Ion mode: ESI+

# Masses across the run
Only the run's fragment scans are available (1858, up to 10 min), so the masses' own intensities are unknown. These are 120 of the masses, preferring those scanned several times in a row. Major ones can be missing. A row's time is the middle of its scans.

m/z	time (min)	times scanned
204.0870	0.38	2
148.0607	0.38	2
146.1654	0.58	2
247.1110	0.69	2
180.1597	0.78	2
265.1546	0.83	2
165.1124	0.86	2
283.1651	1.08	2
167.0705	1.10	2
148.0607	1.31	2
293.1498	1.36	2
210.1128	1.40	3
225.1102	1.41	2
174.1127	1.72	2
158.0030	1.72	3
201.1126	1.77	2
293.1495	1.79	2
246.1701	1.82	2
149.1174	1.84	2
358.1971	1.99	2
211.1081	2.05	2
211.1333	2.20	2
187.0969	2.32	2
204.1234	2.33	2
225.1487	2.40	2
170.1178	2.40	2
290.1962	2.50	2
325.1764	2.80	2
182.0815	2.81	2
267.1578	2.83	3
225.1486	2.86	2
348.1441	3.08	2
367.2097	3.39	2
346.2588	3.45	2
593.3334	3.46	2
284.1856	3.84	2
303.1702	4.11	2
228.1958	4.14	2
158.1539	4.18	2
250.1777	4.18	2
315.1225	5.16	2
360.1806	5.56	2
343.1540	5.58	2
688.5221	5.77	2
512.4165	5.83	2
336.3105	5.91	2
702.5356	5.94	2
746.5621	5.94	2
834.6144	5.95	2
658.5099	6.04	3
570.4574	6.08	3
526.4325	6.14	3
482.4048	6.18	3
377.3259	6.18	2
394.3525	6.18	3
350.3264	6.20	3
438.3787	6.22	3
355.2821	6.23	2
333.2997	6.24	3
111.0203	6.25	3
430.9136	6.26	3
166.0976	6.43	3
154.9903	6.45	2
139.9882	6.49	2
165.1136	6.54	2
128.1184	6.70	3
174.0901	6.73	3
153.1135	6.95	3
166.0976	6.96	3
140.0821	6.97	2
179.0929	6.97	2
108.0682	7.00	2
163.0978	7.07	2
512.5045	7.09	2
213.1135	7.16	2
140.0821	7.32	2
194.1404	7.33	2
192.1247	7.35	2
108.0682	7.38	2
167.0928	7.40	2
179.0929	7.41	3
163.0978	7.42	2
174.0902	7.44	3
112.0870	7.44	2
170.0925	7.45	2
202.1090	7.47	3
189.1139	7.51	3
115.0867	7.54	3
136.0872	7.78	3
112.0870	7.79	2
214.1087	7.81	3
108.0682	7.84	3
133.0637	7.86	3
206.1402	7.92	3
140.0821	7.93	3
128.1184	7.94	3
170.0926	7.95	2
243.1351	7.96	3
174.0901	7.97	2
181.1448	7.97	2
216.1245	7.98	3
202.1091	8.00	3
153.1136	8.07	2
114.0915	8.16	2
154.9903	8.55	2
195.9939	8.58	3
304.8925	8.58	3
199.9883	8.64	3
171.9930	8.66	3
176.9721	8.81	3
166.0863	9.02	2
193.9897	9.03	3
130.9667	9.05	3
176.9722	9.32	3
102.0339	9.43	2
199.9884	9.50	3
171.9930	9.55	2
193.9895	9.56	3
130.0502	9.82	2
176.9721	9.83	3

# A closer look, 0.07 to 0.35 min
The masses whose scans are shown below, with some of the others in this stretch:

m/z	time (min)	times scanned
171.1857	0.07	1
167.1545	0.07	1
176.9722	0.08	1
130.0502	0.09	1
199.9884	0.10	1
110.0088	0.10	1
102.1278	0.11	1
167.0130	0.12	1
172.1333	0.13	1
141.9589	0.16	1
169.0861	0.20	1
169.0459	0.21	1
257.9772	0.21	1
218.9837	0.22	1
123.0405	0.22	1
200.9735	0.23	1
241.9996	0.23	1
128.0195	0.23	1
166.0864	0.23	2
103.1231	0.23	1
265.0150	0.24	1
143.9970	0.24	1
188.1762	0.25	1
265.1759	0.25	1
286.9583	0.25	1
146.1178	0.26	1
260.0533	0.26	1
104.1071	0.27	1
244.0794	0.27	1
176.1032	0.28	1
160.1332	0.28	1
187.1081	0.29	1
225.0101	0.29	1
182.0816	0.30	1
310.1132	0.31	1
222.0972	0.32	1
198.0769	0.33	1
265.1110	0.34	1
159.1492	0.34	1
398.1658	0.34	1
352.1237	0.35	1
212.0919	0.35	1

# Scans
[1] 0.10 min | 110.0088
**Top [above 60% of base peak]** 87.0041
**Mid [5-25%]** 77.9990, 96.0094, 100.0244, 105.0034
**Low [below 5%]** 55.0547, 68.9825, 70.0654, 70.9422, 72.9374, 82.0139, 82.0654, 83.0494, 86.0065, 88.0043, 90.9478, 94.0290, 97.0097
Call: Likely magnesium adduct ion: MgC3H4NO2+.

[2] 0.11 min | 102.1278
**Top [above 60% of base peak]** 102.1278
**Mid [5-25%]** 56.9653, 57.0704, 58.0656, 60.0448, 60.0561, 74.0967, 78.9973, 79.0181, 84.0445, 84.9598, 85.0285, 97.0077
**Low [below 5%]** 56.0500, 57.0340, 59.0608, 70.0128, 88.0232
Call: Ion C6H16N+, likely [M+H]+ of C6H15N; structure open.

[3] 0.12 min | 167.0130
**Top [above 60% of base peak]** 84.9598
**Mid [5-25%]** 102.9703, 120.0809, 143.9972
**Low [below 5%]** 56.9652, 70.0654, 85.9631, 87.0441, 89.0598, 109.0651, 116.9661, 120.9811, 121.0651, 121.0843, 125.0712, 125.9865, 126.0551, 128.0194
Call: Likely calcium adduct ion: CaC5H7N2O2+.

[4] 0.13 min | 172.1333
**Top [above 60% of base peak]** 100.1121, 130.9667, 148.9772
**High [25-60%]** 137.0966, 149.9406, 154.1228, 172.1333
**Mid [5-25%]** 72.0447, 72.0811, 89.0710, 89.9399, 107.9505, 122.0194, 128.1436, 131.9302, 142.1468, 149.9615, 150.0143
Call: Likely gabapentin, NCC1(CC(=O)O)CCCCC1 or a close isomer (C9H17NO2, [M+H]+). Much of the strong signal is not assigned to this ion.

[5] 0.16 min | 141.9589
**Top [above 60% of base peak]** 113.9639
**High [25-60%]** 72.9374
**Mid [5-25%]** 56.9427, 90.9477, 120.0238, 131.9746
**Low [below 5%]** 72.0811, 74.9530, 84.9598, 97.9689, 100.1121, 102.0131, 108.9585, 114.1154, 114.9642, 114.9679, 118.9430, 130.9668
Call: Likely inorganic or metal-containing ion.

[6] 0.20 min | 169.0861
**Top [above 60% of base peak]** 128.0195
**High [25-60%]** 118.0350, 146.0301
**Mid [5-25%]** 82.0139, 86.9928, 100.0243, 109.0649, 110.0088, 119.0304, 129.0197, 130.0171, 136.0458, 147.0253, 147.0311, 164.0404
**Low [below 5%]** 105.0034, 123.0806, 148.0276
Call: Ion formula C9H13O3+; adduct and structure open. This scan alone may not settle the call. Much of the strong signal is not assigned to this ion.

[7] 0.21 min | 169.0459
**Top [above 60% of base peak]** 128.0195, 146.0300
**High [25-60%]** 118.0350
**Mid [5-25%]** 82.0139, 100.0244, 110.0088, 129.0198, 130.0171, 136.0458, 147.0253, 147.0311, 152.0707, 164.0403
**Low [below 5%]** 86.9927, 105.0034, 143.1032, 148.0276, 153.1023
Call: Likely magnesium adduct ion: MgC5H9N2O3+. This scan alone may not settle the call.

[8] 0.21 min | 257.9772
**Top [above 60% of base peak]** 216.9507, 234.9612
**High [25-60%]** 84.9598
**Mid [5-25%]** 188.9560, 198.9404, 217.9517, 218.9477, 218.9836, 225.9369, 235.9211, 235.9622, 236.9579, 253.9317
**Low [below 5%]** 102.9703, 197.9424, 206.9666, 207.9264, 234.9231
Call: Likely inorganic or metal-containing ion.

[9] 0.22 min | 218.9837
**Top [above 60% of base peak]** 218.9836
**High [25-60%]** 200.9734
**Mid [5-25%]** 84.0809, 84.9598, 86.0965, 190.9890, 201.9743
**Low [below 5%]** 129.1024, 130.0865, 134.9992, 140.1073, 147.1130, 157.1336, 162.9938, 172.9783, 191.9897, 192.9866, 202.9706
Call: Tentative composition C7H4N2NaO3S+. This spectrum alone may not be enough to confirm it.
Annotated peaks:
  m/z 218.9836 C7H4N2NaO3S+ (precursor)
  m/z 190.9890 C6H4N2NaO2S+ (loss of CO)
  m/z 162.9938 C5H4N2NaOS+ (loss of C2O2)
  m/z 134.9992 C4H4N2NaS+ (loss of C3O3)

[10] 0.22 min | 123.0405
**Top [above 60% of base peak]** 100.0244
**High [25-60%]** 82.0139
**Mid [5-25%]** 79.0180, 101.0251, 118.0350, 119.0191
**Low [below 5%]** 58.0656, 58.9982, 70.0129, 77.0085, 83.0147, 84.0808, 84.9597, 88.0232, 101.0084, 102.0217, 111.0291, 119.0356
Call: Likely magnesium adduct ion: MgC4H7N2O+.

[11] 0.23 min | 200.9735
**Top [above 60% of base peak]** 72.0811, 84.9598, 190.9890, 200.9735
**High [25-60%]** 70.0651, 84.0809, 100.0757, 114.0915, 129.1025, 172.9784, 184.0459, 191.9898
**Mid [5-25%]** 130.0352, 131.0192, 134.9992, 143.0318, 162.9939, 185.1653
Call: Likely calcium adduct ion: CaC8H3NO3+. This scan alone may not settle the call.

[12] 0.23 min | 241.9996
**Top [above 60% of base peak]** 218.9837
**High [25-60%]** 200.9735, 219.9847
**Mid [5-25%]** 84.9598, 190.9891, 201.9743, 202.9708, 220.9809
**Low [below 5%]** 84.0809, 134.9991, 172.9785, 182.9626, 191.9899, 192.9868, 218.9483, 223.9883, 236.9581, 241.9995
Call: Likely inorganic or metal-containing ion.

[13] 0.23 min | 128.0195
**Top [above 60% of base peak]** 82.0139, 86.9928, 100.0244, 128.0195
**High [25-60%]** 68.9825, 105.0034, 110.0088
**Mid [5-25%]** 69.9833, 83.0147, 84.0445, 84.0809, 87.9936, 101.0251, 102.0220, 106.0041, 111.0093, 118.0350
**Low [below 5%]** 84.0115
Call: Likely magnesium adduct ion: MgC3H6NO3+.

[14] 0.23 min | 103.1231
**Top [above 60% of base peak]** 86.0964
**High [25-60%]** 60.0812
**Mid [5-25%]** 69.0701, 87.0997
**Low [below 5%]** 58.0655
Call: Ion formula C5H15N2+; adduct and structure open. Class: Organonitrogen compounds.
Annotated peaks:
  m/z 86.0964 C5H12N+ (loss of NH3)
  m/z 60.0812 C3H10N+ (loss of C2H5N)

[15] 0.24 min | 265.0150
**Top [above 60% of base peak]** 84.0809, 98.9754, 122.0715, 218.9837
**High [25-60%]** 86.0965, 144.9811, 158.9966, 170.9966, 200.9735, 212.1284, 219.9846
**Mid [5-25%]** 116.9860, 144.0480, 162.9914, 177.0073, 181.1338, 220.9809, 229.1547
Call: Likely calcium adduct ion: CaC12H10O3Na+. This scan alone may not settle the call.

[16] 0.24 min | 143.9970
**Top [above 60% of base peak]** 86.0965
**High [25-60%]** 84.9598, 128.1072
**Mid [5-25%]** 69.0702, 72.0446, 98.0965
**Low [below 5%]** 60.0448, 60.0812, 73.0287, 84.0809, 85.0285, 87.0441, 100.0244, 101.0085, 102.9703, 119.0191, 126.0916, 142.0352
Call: No formula scored well. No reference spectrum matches.

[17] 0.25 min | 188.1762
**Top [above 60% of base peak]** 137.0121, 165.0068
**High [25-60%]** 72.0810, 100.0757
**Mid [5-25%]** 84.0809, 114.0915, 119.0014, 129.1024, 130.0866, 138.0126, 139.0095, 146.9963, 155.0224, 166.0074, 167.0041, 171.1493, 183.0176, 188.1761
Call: Ion C9H22N3O+, likely [M+H]+ of C9H21N3O; structure open. Much of the strong signal is not assigned to this ion.

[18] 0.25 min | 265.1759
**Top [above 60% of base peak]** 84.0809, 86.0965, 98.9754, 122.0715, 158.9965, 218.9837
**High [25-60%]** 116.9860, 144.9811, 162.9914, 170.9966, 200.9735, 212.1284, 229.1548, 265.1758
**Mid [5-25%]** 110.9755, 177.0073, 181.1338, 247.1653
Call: Tentative composition C11H25N2O5+. Much of the strong signal is not assigned to this ion.

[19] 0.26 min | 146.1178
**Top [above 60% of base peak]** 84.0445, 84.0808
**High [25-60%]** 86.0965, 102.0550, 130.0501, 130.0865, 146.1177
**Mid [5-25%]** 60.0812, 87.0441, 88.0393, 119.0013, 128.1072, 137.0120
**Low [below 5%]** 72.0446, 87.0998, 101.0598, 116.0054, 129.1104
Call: Ion formula C7H16NO2+; adduct and structure open.
Annotated peaks:
  m/z 146.1177 C7H16NO2+ (precursor)
  m/z 130.0865 C6H12NO2+ (loss of CH4)
  m/z 128.1072 C7H14NO+ (loss of H2O)
  m/z 102.0550 C4H8NO2+ (loss of C3H8)
  m/z 101.0598 C5H9O2+ (loss of C2H7N)
  m/z 88.0393 C3H6NO2+ (loss of C4H10)
  m/z 87.0441 C4H7O2+ (loss of C3H9N)
  m/z 86.0965 C5H12N+ (loss of C2H4O2)
  m/z 84.0808 C5H10N+ (loss of C2H6O2)
  m/z 84.0445 C4H6NO+
  m/z 72.0446 C3H6NO+ (loss of C4H10O)
  m/z 60.0812 C3H10N+ (loss of C4H6O2)

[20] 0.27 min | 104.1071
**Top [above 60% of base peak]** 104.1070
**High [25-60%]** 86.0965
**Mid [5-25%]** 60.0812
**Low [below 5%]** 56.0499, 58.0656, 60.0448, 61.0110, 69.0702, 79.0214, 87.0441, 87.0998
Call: Ion formula C5H14NO+; adduct and structure open.
Annotated peaks:
  m/z 104.1070 C5H14NO+ (precursor)
  m/z 86.0965 C5H12N+ (loss of H2O)
  m/z 69.0702 C5H9+ (loss of H2O + NH3)
  m/z 60.0812 C3H10N+ (loss of C2H4O)
  m/z 60.0448 C2H6NO+ (loss of C3H8)
  m/z 58.0656 C3H8N+ (loss of C2H6O)

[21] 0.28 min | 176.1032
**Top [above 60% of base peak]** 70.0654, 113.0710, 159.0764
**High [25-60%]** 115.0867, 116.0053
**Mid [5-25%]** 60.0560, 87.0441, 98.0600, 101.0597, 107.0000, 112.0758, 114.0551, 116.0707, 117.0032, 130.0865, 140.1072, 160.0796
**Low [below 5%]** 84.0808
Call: Formula C6H13N3O3, ion [M+H]+. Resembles Citrulline (O=C(O)C(N)CCCNC(N)=O) but not peak for peak; possibly an isomer. (Organic acids and derivatives / Carboxylic acids and derivatives).
Annotated peaks:
  m/z 159.0764 C6H11N2O3+ (loss of NH3)
  m/z 116.0707 C5H10NO2+ (loss of CH4N2O)
  m/z 115.0867 C5H11N2O+ (loss of CH3NO2)
  m/z 114.0551 C5H8NO2+ (loss of CH6N2O)
  m/z 113.0710 C5H9N2O+ (loss of CH5NO2)
  m/z 70.0654 C4H8N+

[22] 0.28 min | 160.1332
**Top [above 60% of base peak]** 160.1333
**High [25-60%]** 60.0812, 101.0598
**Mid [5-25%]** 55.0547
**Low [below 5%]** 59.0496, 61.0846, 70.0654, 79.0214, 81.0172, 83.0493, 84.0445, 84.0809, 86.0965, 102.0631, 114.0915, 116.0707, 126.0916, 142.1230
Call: Ion formula C8H18NO2+; adduct and structure open.
Annotated peaks:
  m/z 160.1333 C8H18NO2+ (precursor)
  m/z 142.1230 C8H16NO+ (loss of H2O)
  m/z 116.0707 C5H10NO2+ (loss of C3H8)
  m/z 101.0598 C5H9O2+ (loss of C3H9N)
  m/z 86.0965 C5H12N+ (loss of C3H6O2)
  m/z 83.0493 C5H7O+
  m/z 60.0812 C3H10N+
  m/z 55.0547 C4H7+

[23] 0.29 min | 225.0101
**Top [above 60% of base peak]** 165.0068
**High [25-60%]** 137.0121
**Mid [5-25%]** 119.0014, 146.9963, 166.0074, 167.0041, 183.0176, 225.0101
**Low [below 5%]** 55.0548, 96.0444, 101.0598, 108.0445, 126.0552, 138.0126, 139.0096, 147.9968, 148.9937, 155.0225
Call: Ion C7H10KN2O2S+, likely [M+K]+ of C7H10N2O2S; structure open. Class: Benzene and substituted derivatives.
Candidates for C7H10N2O2S [M+K]+, with the chance of each:
  Mafenide, NCc1ccc(S(N)(=O)=O)cc1 33%
  5-ethyl-5-methyl-2-sulfanylidene-1,3-diazinane-4,6-dione, CCC1(C)C(=O)NC(=S)NC1=O 3%
  not listed 64%
Annotated peaks:
  m/z 225.0101 C7H10KN2O2S+ (precursor)
  m/z 167.0041 C5H8KN2S+ (loss of C2H2O2)
  m/z 165.0068 C5H6KN2O2+ (loss of C2H4S)
  m/z 155.0225 C4H8KN2O2+ (loss of C3H2S)
  m/z 146.9963 C5H4KN2O+ (loss of C2H6OS)
  m/z 137.0121 C4H6KN2O+ (loss of C3H4OS)
  m/z 119.0014 C4H4KN2+

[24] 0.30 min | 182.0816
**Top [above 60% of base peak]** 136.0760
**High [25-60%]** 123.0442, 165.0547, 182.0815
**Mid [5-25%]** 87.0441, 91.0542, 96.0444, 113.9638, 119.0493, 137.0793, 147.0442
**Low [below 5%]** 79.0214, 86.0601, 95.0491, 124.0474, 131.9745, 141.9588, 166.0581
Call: [M+H]+ of C9H11NO3. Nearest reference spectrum Tyrosine, NC(Cc1ccc(O)cc1)C(=O)O; the fit is partial, so an isomer is as likely. Compound class: Carboxylic acids and derivatives.
Annotated peaks:
  m/z 182.0815 C9H12NO3+ (precursor)
  m/z 165.0547 C9H9O3+ (loss of NH3)
  m/z 147.0442 C9H7O2+ (loss of H2O + NH3)
  m/z 136.0760 C8H10NO+ (loss of CH2O2)
  m/z 123.0442 C7H7O2+ (loss of C2H5NO)
  m/z 119.0493 C8H7O+ (loss of CH5NO2)
  m/z 95.0491 C6H7O+ (loss of C3H5NO2)
  m/z 91.0542 C7H7+ (loss of C2H5NO3)

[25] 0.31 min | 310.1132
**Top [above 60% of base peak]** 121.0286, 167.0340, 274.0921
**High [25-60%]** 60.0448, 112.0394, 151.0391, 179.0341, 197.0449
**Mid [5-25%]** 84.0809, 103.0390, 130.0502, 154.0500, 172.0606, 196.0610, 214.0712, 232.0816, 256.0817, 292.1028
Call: N-acetylneuraminate, C11H19NO9, [M+H]+, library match (level 2). SMILES CC(=O)NC1C(O)CC(O)(C(=O)O)OC1C(O)C(O)CO Alternative with the same formula: Aceneuramic acid (CC(=O)NC(C(O)CC(=O)C(=O)O)C(O)C(O)C(O)CO). Belongs to Organic oxygen compounds / Organooxygen compounds.
Annotated peaks:
  m/z 292.1028 C11H18NO8+ (loss of H2O)
  m/z 274.0921 C11H16NO7+ (loss of 2 H2O)
  m/z 256.0817 C11H14NO6+ (loss of 3 H2O)
  m/z 232.0816 C9H14NO6+ (loss of C2H6O3)
  m/z 214.0712 C9H12NO5+
  m/z 197.0449 C9H9O5+
  m/z 196.0610 C9H10NO4+
  m/z 179.0341 C9H7O4+
  m/z 172.0606 C7H10NO4+
  m/z 167.0340 C8H7O4+
  m/z 154.0500 C7H8NO3+
  m/z 151.0391 C8H7O3+
  m/z 130.0502 C5H8NO3+
  m/z 121.0286 C7H5O2+
  m/z 112.0394 C5H6NO2+
  m/z 103.0390 C4H7O3+
  m/z 60.0448 C2H6NO+

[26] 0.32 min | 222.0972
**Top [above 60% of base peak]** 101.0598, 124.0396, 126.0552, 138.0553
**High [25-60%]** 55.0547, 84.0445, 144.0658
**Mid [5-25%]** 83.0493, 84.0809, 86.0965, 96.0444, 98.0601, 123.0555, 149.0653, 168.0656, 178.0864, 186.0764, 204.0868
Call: Ion C8H16NO6+, likely [M+H]+ of C8H15NO6; structure open.
Annotated peaks:
  m/z 204.0868 C8H14NO5+ (loss of H2O)
  m/z 186.0764 C8H12NO4+ (loss of 2 H2O)
  m/z 168.0656 C8H10NO3+ (loss of 3 H2O)
  m/z 144.0658 C6H10NO3+ (loss of C2H6O3)
  m/z 138.0553 C7H8NO2+
  m/z 126.0552 C6H8NO2+
  m/z 124.0396 C6H6NO2+
  m/z 101.0598 C5H9O2+
  m/z 98.0601 C5H8NO+
  m/z 96.0444 C5H6NO+
  m/z 86.0965 C5H12N+
  m/z 84.0809 C5H10N+
  m/z 84.0445 C4H6NO+
  m/z 83.0493 C5H7O+
  m/z 55.0547 C4H7+

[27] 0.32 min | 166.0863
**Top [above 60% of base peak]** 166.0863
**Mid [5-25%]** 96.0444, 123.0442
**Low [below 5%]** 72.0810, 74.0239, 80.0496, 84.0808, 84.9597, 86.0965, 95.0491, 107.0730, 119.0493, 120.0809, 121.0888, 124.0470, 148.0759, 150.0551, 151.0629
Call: Ion formula C9H12NO2+; adduct and structure open.
Annotated peaks:
  m/z 166.0863 C9H12NO2+ (precursor)
  m/z 151.0629 C8H9NO2+•
  m/z 150.0551 C8H8NO2+ (loss of CH4)
  m/z 148.0759 C9H10NO+ (loss of H2O)
  m/z 123.0442 C7H7O2+ (loss of C2H5N)
  m/z 121.0888 C8H11N+•
  m/z 120.0809 C8H10N+ (loss of CH2O2)
  m/z 119.0493 C8H7O+ (loss of CH5NO)
  m/z 107.0730 C7H9N+•
  m/z 96.0444 C5H6NO+ (loss of C4H6O)
  m/z 95.0491 C6H7O+ (loss of C3H5NO)
  m/z 84.0808 C5H10N+ (loss of C4H2O2)
  m/z 80.0496 C5H6N+ (loss of C4H6O2)
  m/z 74.0239 C2H4NO2+ (loss of C7H8)

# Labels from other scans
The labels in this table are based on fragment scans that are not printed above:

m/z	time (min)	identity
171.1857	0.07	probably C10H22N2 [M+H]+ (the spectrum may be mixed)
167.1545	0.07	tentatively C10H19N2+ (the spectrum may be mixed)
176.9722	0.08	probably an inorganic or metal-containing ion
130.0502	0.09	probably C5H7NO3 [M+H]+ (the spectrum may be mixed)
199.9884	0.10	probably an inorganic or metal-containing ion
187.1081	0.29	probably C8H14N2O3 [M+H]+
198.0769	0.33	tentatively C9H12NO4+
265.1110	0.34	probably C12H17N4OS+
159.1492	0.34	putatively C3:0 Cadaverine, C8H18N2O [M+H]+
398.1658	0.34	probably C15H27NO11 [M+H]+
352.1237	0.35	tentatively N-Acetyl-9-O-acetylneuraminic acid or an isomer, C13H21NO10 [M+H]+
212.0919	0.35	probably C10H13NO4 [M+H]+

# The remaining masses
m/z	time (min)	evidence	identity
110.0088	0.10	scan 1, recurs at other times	probably a magnesium adduct ion (perhaps background, or a peak's tail)
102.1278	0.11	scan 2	probably C6H15N [M+H]+
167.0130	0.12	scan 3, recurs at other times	probably a calcium adduct ion (perhaps background, or a peak's tail)
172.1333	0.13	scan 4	likely gabapentin or an isomer, C9H17NO2 [M+H]+ (the spectrum may be mixed)
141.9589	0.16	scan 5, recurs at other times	probably an inorganic or metal-containing ion (perhaps background, or a peak's tail)
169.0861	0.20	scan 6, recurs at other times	probably C9H13O3+ (the spectrum may be mixed) (perhaps background, or a peak's tail)
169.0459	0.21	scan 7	probably a magnesium adduct ion
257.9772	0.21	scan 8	probably an inorganic or metal-containing ion
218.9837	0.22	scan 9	tentatively C7H4N2NaO3S+
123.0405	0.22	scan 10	probably a magnesium adduct ion
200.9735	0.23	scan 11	probably a calcium adduct ion
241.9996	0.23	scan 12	probably an inorganic or metal-containing ion
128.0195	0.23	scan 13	probably a magnesium adduct ion
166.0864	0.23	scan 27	C9H12NO2+
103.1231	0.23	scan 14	C5H15N2+
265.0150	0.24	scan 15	probably a calcium adduct ion
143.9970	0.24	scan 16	unassigned
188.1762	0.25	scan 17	probably C9H21N3O [M+H]+ (the spectrum may be mixed)
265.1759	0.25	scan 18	tentatively C11H25N2O5+ (the spectrum may be mixed)
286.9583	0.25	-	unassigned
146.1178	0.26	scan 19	C7H16NO2+
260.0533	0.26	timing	probably [M+K]+ of the molecule that gives 222.0972 (C8H15NO6)
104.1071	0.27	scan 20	C5H14NO+
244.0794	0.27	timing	probably [M+Na]+ of the molecule that gives 222.0972 (C8H15NO6)
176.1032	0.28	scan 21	tentatively Citrulline or an isomer, C6H13N3O3 [M+H]+
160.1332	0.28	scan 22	C8H18NO2+
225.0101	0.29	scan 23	probably C7H10N2O2S [M+K]+
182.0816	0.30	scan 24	tentatively Tyrosine or an isomer, C9H11NO3 [M+H]+
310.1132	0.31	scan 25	putatively N-acetylneuraminate or an isomer, C11H19NO9 [M+H]+
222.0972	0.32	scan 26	probably C8H15NO6 [M+H]+

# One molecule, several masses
- At 0.32 min, 3 masses probably come from one molecule, C8H15NO6: 222.0972 [M+H]+, 244.0794 [M+Na]+ and 260.0533 [M+K]+.